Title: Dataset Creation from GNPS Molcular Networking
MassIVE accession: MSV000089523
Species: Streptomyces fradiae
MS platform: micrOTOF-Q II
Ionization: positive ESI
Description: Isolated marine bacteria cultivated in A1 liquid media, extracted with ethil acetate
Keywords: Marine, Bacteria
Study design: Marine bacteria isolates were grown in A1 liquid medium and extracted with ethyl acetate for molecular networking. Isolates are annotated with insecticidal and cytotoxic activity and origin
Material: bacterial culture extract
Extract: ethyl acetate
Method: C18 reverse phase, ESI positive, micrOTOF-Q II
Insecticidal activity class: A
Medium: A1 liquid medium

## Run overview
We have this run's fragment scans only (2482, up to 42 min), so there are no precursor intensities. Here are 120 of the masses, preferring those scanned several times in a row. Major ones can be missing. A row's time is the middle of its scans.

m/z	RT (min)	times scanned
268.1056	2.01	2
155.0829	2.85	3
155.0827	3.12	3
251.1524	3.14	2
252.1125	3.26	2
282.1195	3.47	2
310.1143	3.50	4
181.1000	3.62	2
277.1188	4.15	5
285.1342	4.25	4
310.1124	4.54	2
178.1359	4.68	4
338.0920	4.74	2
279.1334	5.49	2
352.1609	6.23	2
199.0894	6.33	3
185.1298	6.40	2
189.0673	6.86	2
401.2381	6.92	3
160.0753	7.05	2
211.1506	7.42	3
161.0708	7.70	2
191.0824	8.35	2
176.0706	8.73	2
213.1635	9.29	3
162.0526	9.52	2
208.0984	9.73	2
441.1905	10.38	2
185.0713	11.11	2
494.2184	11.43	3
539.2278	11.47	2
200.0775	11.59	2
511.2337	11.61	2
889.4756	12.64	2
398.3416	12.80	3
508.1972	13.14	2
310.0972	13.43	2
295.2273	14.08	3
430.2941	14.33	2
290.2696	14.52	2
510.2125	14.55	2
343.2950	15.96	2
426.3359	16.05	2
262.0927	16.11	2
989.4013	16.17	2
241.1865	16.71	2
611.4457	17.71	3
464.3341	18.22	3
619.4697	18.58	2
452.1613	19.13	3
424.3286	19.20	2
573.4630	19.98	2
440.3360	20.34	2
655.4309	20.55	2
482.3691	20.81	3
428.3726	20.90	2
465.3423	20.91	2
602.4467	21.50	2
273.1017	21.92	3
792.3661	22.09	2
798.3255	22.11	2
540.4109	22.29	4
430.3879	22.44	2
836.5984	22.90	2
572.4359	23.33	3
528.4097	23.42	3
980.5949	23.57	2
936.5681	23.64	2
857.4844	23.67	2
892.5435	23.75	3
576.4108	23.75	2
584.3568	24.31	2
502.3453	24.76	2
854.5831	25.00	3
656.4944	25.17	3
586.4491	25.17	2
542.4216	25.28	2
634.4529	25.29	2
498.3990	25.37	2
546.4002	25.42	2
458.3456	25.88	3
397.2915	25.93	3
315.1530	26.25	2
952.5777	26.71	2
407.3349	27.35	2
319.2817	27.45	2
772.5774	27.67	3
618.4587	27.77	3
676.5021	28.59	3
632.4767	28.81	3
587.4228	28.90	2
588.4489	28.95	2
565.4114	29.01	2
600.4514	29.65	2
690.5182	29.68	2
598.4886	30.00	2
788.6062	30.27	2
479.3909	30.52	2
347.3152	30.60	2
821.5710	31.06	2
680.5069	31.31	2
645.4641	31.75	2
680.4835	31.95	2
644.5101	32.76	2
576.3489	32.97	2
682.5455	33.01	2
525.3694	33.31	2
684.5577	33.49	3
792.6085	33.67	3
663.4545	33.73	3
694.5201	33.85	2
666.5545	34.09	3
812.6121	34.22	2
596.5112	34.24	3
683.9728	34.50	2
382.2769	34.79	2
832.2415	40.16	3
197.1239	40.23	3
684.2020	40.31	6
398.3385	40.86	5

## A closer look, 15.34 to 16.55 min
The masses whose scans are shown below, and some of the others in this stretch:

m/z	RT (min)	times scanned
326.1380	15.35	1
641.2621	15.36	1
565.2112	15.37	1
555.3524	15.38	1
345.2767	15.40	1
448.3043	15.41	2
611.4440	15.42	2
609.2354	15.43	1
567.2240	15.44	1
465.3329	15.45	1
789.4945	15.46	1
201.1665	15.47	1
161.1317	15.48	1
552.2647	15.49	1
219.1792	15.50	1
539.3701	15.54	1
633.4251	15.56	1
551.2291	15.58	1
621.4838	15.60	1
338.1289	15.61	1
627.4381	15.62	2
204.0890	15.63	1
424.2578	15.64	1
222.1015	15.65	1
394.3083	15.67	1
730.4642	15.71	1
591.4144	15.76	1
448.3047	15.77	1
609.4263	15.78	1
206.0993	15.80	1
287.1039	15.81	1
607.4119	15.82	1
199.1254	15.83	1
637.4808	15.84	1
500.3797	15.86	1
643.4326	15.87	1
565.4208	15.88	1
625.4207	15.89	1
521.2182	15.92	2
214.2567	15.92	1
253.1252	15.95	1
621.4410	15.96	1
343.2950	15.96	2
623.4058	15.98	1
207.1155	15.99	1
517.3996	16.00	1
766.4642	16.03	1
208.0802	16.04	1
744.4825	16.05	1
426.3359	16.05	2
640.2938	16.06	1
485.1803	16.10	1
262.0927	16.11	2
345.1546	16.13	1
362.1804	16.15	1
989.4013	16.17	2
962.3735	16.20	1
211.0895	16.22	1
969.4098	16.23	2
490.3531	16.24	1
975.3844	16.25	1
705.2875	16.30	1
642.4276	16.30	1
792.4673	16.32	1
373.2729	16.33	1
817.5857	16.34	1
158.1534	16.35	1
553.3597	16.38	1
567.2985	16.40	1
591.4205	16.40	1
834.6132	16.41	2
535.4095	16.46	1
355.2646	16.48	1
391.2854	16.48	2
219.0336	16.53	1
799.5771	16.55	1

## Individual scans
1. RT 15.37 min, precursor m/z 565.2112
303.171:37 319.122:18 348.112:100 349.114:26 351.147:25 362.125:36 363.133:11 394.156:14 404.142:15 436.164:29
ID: Precursor loses C5H7NO3 to 436.164, C8H13NO5 to 362.125.

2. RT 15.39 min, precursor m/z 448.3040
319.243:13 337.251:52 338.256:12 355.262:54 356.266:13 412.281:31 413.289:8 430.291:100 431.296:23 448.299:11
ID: Ion formula C26H42NO5+; adduct and structure open. Confidence 1.00. Likely class: Steroids and steroid derivatives.
Peak formulas, by exact mass:
- 448.299 = C26H42NO5+ precursor
- 430.291 = C26H40NO4+ (loss of H2O)
- 412.281 = C26H38NO3+ (loss of 2 H2O)
- 355.262 = C24H35O2+ (loss of C2H7NO3)
- 337.251 = C24H33O+

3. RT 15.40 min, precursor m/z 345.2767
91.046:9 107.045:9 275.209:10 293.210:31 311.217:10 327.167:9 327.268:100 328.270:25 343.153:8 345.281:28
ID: Ion formula C23H37O2+; adduct and structure open. This scan alone may not settle the call. Confidence 0.92.
Peak formulas, by exact mass:
- 345.281 = C23H37O2+ precursor
- 327.268 = C23H35O+ (loss of H2O)
Chance of each structure for C23H36O2 [M+H]+:
- Dimepregnen, CC(=O)C1C(C)CC2C3CC(C)C4=CC(O)CCC4(C)C3CCC21C 0.18
- CC12CCC(O)CC1CCC1C2CCC23CCCC4(CO4)C2CCC13 0.05
- other 0.77

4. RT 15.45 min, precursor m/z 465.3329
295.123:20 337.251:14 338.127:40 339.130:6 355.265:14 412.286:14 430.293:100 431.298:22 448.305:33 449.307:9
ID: C26H45N2O5+; most likely C26H41NO5 as [M+NH4]+. No structure assigned. Confidence 0.93. Likely class: Steroids and steroid derivatives.
Peak formulas, by exact mass:
- 448.305 = C26H42NO5+ (loss of NH3)
- 430.293 = C26H40NO4+ (loss of H2O + NH3)
- 412.286 = C26H38NO3+ (loss of 2 H2O + NH3)
- 355.265 = C24H35O2+
- 337.251 = C24H33O+

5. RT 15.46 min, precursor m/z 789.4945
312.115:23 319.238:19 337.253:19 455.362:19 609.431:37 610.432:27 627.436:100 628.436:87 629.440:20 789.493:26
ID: Precursor loses C6H10O5 to 627.436, C6H12O6 to 609.431.

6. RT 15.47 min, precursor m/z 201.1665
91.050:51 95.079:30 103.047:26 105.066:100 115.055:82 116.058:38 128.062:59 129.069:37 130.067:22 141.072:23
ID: Tentative composition C15H21+. The call may need more than this one scan. Much of the strong signal is not assigned to this ion.

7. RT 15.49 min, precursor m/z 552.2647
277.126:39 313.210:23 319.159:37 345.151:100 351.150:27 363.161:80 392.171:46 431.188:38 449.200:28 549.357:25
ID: Tentative formulas, best first: C24H42NO13+, score 0.15.

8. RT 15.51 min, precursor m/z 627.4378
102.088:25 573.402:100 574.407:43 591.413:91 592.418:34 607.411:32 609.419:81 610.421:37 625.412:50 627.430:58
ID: Tentative composition C37H59N2O6+. Confidence 0.64.
Peak formulas, by exact mass:
- 627.430 = C37H59N2O6+ precursor
- 609.419 = C37H57N2O5+ (loss of H2O)
- 591.413 = C37H55N2O4+ (loss of 2 H2O)
- 573.402 = C37H53N2O3+ (loss of 3 H2O)

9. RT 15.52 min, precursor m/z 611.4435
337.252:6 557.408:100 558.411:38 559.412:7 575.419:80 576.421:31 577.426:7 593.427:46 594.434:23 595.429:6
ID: C37H59N2O5+; most likely C37H58N2O5 as [M+H]+. No structure assigned. Confidence 0.92. Likely class: Steroids and steroid derivatives.
Peak formulas, by exact mass:
- 593.427 = C37H57N2O4+ (loss of H2O)
- 575.419 = C37H55N2O3+ (loss of 2 H2O)
- 557.408 = C37H53N2O2+ (loss of 3 H2O)
- 337.252 = C24H33O+
Chance of each structure for C37H58N2O5 [M+H]+:
- CC(CCC(=O)NCCCCCNC(=O)Cc1ccccc1)C1CCC2C3C(O)CC4CC(O)CCC4(C)C3CC(O)C12C (in silico) 0.15
- Cc1ccc(C(=O)NCCCCCNC(=O)CCC(C)C2CCC3C4C(O)CC5CC(O)CCC5(C)C4CC(O)C23C)cc1 (in silico) 0.05
- other 0.80

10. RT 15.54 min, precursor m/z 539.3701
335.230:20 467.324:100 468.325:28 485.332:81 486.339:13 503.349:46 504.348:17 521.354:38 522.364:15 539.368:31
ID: Tentative composition C29H51N2O7+. Confidence 0.57.
Peak formulas, by exact mass:
- 521.354 = C29H49N2O6+ (loss of H2O)
- 503.349 = C29H47N2O5+ (loss of 2 H2O)
- 486.339 = C26H48NO7+ (loss of C3H3N)
- 485.332 = C29H45N2O4+ (loss of 3 H2O)
- 467.324 = C29H43N2O3+
- 335.230 = C19H31N2O3+

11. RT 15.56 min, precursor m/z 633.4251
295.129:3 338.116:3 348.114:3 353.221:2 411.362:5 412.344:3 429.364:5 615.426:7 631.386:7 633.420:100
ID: Tentative composition C37H58N2NaO5+. Another ion of the same compound would help confirm this.

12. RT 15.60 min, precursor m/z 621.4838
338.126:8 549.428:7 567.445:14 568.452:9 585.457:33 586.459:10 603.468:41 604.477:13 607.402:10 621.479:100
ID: Tentative composition C36H65N2O6+. Confidence 0.82.
Peak formulas, by exact mass:
- 621.479 = C36H65N2O6+ precursor
- 603.468 = C36H63N2O5+ (loss of H2O)
- 585.457 = C36H61N2O4+ (loss of 2 H2O)
- 568.452 = C33H62NO6+ (loss of C3H3N)
- 567.445 = C36H59N2O3+ (loss of 3 H2O)
- 549.428 = C32H57N2O5+ (loss of C4H8O)
Chance of each structure for C36H64N2O6 [M+H]+:
- CC(CCC(=O)O)C1CCC2C3C(O)CC4CC(OC(=O)CCCCCCCCCNCCN)CCC4(C)C3CC(O)C12C 0.15
- other 0.85

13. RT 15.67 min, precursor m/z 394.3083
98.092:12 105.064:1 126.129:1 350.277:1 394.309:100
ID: Tentative composition C27H40NO+. This scan alone may not settle the call.

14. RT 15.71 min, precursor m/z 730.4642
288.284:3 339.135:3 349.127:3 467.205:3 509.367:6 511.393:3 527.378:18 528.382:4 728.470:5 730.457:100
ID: Tentative composition C38H65N3NaO9+. Confidence 0.58.
Peak formulas, by exact mass:
- 730.457 = C38H65N3NaO9+ precursor
- 527.378 = C30H52N2NaO4+
- 467.205 = C22H31N2O9+
Chance of each structure for C38H65N3O9 [M+Na]+:
- CC(=O)NC1C(OC2CCC3(C)C(CCC4C3CCC3(C)C(C(C)CCC(=O)NCCCCC(N)C(=O)O)CCC43)C2)OC(CO)C(O)C1O (in silico) 0.11
- other 0.89

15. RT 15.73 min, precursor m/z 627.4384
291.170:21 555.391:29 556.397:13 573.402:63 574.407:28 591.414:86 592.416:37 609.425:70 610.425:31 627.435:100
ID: Tentative composition C37H59N2O6+. Confidence 0.64.
Peak formulas, by exact mass:
- 627.435 = C37H59N2O6+ precursor
- 609.425 = C37H57N2O5+ (loss of H2O)
- 591.414 = C37H55N2O4+ (loss of 2 H2O)
- 573.402 = C37H53N2O3+ (loss of 3 H2O)
- 555.391 = C37H51N2O2+

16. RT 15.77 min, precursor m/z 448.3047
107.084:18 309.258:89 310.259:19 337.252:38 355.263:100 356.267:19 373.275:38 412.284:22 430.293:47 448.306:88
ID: C26H42NO5+; most likely C26H41NO5 as [M+H]+. No structure assigned. Confidence 0.87. Likely class: Steroids and steroid derivatives.
Peak formulas, by exact mass:
- 448.306 = C26H42NO5+ precursor
- 430.293 = C26H40NO4+ (loss of H2O)
- 412.284 = C26H38NO3+ (loss of 2 H2O)
- 373.275 = C24H37O3+ (loss of C2H5NO2)
- 355.263 = C24H35O2+ (loss of C2H7NO3)
- 337.252 = C24H33O+
- 309.258 = C23H33+
- 107.084 = C8H11+
Chance of each structure for C26H41NO5 [M+H]+:
- CC(CCC(=O)NCC(=O)O)C1CCC2C3CCC4CC(O)CCC4(C)C3CC(=O)C12C (in silico) 0.16
- other 0.84

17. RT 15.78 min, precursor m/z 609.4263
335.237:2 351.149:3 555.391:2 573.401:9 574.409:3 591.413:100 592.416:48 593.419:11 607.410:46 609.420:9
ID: Tentative formulas, best first: C37H57N2O5+, score 0.62. Assuming C37H57N2O5+: fragments: 591.413 C37H55N2O4+, 573.401 C37H53N2O3+. Precursor loses H2O to 591.413.

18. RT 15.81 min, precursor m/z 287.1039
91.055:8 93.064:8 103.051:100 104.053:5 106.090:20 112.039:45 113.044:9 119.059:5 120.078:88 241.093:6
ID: Tentative composition C15H15N2O4+. Confidence 0.67. Likely class: Carboxylic acids and derivatives.
Peak formulas, by exact mass:
- 119.059 = C7H7N2+
- 112.039 = C5H6NO2+
- 103.051 = C3H7N2O2+
- 91.055 = C7H7+
Chance of each structure:
- O=C(NC(Cc1ccccc1)C(=O)O)c1ncccc1O as [M+H]+ 0.31
- O=C(CCc1cc(O)no1)NC(Cc1ccccc1)C(=O)O as [M+H-H2O]+ 0.06
- other 0.63

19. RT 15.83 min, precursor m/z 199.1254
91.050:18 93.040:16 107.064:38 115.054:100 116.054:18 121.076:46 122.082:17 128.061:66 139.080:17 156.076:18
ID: Tentative formulas, best first: C13H15N2+, score 0.33.

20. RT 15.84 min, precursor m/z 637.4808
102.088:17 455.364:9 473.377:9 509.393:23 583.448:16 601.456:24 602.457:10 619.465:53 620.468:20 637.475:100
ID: Precursor loses H2O to 619.465, 2 H2O to 601.456, 3 H2O to 583.448.

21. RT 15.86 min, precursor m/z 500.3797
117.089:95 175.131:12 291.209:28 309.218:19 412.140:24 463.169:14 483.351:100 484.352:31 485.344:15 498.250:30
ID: Precursor loses NH3 to 483.351.

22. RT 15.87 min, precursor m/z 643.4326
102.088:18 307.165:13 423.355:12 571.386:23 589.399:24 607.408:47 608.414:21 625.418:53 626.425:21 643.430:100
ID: Precursor loses H2O to 625.418, 2 H2O to 607.408, 3 H2O to 589.399.

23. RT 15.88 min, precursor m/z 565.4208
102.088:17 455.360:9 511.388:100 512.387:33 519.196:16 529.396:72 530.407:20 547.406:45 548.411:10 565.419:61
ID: Tentative formulas, best first: C32H57N2O6+, score 0.10. Precursor loses H2O to 547.406, 2 H2O to 529.396, 3 H2O to 511.388.

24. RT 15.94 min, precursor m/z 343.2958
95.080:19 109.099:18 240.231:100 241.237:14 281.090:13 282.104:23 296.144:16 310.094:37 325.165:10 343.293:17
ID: Tentative composition C19H39N2O3+.

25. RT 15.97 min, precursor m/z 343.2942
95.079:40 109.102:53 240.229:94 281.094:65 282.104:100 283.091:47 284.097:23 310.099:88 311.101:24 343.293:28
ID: Tentative composition C19H39N2O3+. This scan alone may not settle the call. Much of the strong signal is not assigned to this ion.

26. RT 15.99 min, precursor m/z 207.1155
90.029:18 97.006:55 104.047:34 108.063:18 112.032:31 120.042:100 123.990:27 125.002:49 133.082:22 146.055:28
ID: Unassigned.

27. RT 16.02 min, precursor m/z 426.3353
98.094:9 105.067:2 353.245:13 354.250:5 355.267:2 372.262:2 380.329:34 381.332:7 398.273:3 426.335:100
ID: Tentative composition C28H44NO2+. Confidence 0.80.
Peak formulas, by exact mass:
- 426.335 = C28H44NO2+ precursor
- 380.329 = C27H42N+ (loss of CH2O2)
- 353.245 = C24H33O2+ (loss of C4H11N)
- 105.067 = C8H9+

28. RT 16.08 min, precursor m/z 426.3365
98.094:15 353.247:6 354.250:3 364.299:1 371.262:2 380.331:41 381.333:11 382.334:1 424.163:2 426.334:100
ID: Tentative composition C28H44NO2+. Confidence 0.89.
Peak formulas, by exact mass:
- 426.334 = C28H44NO2+ precursor
- 380.331 = C27H42N+ (loss of CH2O2)
- 353.247 = C24H33O2+ (loss of C4H11N)

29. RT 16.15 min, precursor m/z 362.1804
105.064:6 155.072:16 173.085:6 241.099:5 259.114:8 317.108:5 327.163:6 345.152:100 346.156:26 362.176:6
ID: Precursor loses NH3 to 345.152. By mass alone: 105.064 C3H9N2O2+.

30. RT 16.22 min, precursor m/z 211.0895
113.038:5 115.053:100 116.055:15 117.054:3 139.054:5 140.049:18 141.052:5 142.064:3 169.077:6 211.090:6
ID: Tentative formulas, best first: C10H15N2OS+, score 0.33; C12H16ClO+, score 0.12.

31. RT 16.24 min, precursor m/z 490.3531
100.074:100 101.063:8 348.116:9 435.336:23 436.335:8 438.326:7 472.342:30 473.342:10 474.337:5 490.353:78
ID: Tentative composition C29H48NO5+. Confidence 0.59.
Peak formulas, by exact mass:
- 490.353 = C29H48NO5+ precursor
- 472.342 = C29H46NO4+ (loss of H2O)
- 436.335 = C26H46NO4+ (loss of C3H2O)
- 100.074 = C5H10NO+

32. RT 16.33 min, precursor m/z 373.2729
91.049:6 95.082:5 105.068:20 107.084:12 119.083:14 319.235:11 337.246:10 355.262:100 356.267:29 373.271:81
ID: Ion formula C24H37O3+; adduct and structure open. Confidence 0.96. Likely class: Steroids and steroid derivatives.
Peak formulas, by exact mass:
- 373.271 = C24H37O3+ precursor
- 355.262 = C24H35O2+ (loss of H2O)
- 107.084 = C8H11+
- 105.068 = C8H9+

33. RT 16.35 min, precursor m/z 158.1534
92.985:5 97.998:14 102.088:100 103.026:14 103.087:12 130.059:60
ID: Tentative composition C9H20NO+. This scan alone may not settle the call. Much of the strong signal is not assigned to this ion.

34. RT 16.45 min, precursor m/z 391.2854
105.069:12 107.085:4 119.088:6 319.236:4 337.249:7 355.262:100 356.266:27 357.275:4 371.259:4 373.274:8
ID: [M+H-H2O]+ of C24H40O5; probably cholic acid, CC(CCC(=O)O)C1CCC2C3C(O)CC4CC(O)CCC4(C)C3CC(O)C12C or a near isomer. Confidence 0.75. Likely class: Steroids and steroid derivatives.
Peak formulas, by exact mass:
- 373.274 = C24H37O3+ (loss of H2O)
- 355.262 = C24H35O2+ (loss of 2 H2O)
- 337.249 = C24H33O+ (loss of 3 H2O)
- 107.085 = C8H11+
- 105.069 = C8H9+

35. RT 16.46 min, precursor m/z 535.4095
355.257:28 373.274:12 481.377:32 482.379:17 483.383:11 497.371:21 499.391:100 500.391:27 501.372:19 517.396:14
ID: Tentative composition C31H55N2O5+. Confidence 0.59.
Peak formulas, by exact mass:
- 517.396 = C31H53N2O4+ (loss of H2O)
- 501.372 = C30H49N2O4+
- 499.391 = C31H51N2O3+ (loss of 2 H2O)
- 482.379 = C28H52NO5+ (loss of C3H3N)
- 481.377 = C31H49N2O2+ (loss of 3 H2O)
- 373.274 = C24H37O3+
- 355.257 = C19H35N2O4+

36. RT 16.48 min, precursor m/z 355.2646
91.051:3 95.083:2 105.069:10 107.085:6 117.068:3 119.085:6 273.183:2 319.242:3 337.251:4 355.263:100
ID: Tentative composition C24H35O2+. Confidence 0.61.
Peak formulas, by exact mass:
- 355.263 = C24H35O2+ precursor
- 337.251 = C24H33O+ (loss of H2O)
- 319.242 = C24H31+ (loss of 2 H2O)
- 273.183 = C18H25O2+ (loss of C6H10)
- 119.085 = C9H11+
- 117.068 = C9H9+
- 107.085 = C8H11+
- 105.069 = C8H9+

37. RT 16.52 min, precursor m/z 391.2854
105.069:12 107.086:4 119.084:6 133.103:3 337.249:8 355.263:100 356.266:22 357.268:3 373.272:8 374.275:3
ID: [M+H-H2O]+ of C24H40O5; probably cholic acid, CC(CCC(=O)O)C1CCC2C3C(O)CC4CC(O)CCC4(C)C3CC(O)C12C or a near isomer. Confidence 0.76. Likely class: Steroids and steroid derivatives.
Peak formulas, by exact mass:
- 373.272 = C24H37O3+ (loss of H2O)
- 355.263 = C24H35O2+ (loss of 2 H2O)
- 337.249 = C24H33O+ (loss of 3 H2O)
- 119.084 = C9H11+
- 105.069 = C8H9+

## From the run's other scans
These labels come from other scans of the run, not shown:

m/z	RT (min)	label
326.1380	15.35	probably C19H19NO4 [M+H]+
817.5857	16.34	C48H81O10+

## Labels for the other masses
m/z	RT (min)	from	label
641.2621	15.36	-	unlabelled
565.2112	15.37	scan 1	unlabelled
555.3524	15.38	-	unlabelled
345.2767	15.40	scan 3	probably C23H37O2+
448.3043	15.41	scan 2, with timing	probably [M+H]+ of the molecule that gives 465.3329 (C26H41NO5)
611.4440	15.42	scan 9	probably C37H58N2O5 [M+H]+
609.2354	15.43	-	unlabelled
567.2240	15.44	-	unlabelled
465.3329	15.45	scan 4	probably C26H41NO5 [M+NH4]+
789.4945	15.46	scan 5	unlabelled
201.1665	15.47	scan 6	tentatively C15H21+ (the spectrum may be mixed)
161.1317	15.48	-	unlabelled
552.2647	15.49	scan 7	unlabelled
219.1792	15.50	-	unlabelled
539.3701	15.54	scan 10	tentatively C29H51N2O7+
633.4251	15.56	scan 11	tentatively C37H58N2NaO5+
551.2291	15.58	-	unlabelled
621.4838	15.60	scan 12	tentatively C36H65N2O6+
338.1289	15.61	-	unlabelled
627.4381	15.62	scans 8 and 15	tentatively C37H59N2O6+
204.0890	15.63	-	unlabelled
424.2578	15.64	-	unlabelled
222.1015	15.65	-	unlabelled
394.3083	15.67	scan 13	tentatively C27H40NO+
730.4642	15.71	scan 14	tentatively C38H65N3NaO9+
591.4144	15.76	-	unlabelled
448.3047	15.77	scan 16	probably C26H41NO5 [M+H]+
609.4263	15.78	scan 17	unlabelled
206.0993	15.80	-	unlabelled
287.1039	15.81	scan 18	tentatively C15H15N2O4+
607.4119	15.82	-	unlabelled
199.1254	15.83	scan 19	unlabelled
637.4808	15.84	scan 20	unlabelled
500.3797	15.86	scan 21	unlabelled
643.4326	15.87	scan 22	unlabelled
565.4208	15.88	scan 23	unlabelled
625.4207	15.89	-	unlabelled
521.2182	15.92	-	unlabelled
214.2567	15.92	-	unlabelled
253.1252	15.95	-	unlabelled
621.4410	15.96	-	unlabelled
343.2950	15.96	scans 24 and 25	tentatively C19H39N2O3+
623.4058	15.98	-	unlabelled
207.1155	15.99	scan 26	unlabelled
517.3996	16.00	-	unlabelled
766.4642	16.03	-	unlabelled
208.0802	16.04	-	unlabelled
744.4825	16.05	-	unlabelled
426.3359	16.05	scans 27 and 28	tentatively C28H44NO2+
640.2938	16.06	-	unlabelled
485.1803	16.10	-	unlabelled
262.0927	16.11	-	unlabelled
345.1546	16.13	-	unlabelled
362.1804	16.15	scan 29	unlabelled
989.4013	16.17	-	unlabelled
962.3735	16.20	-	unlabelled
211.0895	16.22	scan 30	unlabelled
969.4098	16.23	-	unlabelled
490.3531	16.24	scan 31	tentatively C29H48NO5+
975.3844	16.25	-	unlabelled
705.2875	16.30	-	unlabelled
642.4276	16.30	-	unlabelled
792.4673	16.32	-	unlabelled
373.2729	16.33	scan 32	C24H37O3+
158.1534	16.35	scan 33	tentatively C9H20NO+ (the spectrum may be mixed)
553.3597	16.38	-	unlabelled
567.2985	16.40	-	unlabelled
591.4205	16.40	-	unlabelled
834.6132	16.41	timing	probably [2M+NH4]+ of the molecule that gives 391.2854 (likely cholic acid or an isomer)
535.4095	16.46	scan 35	tentatively C31H55N2O5+
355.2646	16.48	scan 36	tentatively C24H35O2+
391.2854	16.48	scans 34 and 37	likely cholic acid or an isomer, C24H40O5 [M+H-H2O]+
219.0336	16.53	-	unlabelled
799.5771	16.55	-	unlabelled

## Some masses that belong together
- At 15.45 min, 2 masses probably come from one molecule, C26H41NO5: 465.3329 [M+NH4]+ and 448.3043 [M+H]+.
- At 16.48 min, 2 masses probably come from one molecule, likely cholic acid or an isomer (C24H40O5): 391.2854 [M+H-H2O]+ and 834.6132 [2M+NH4]+.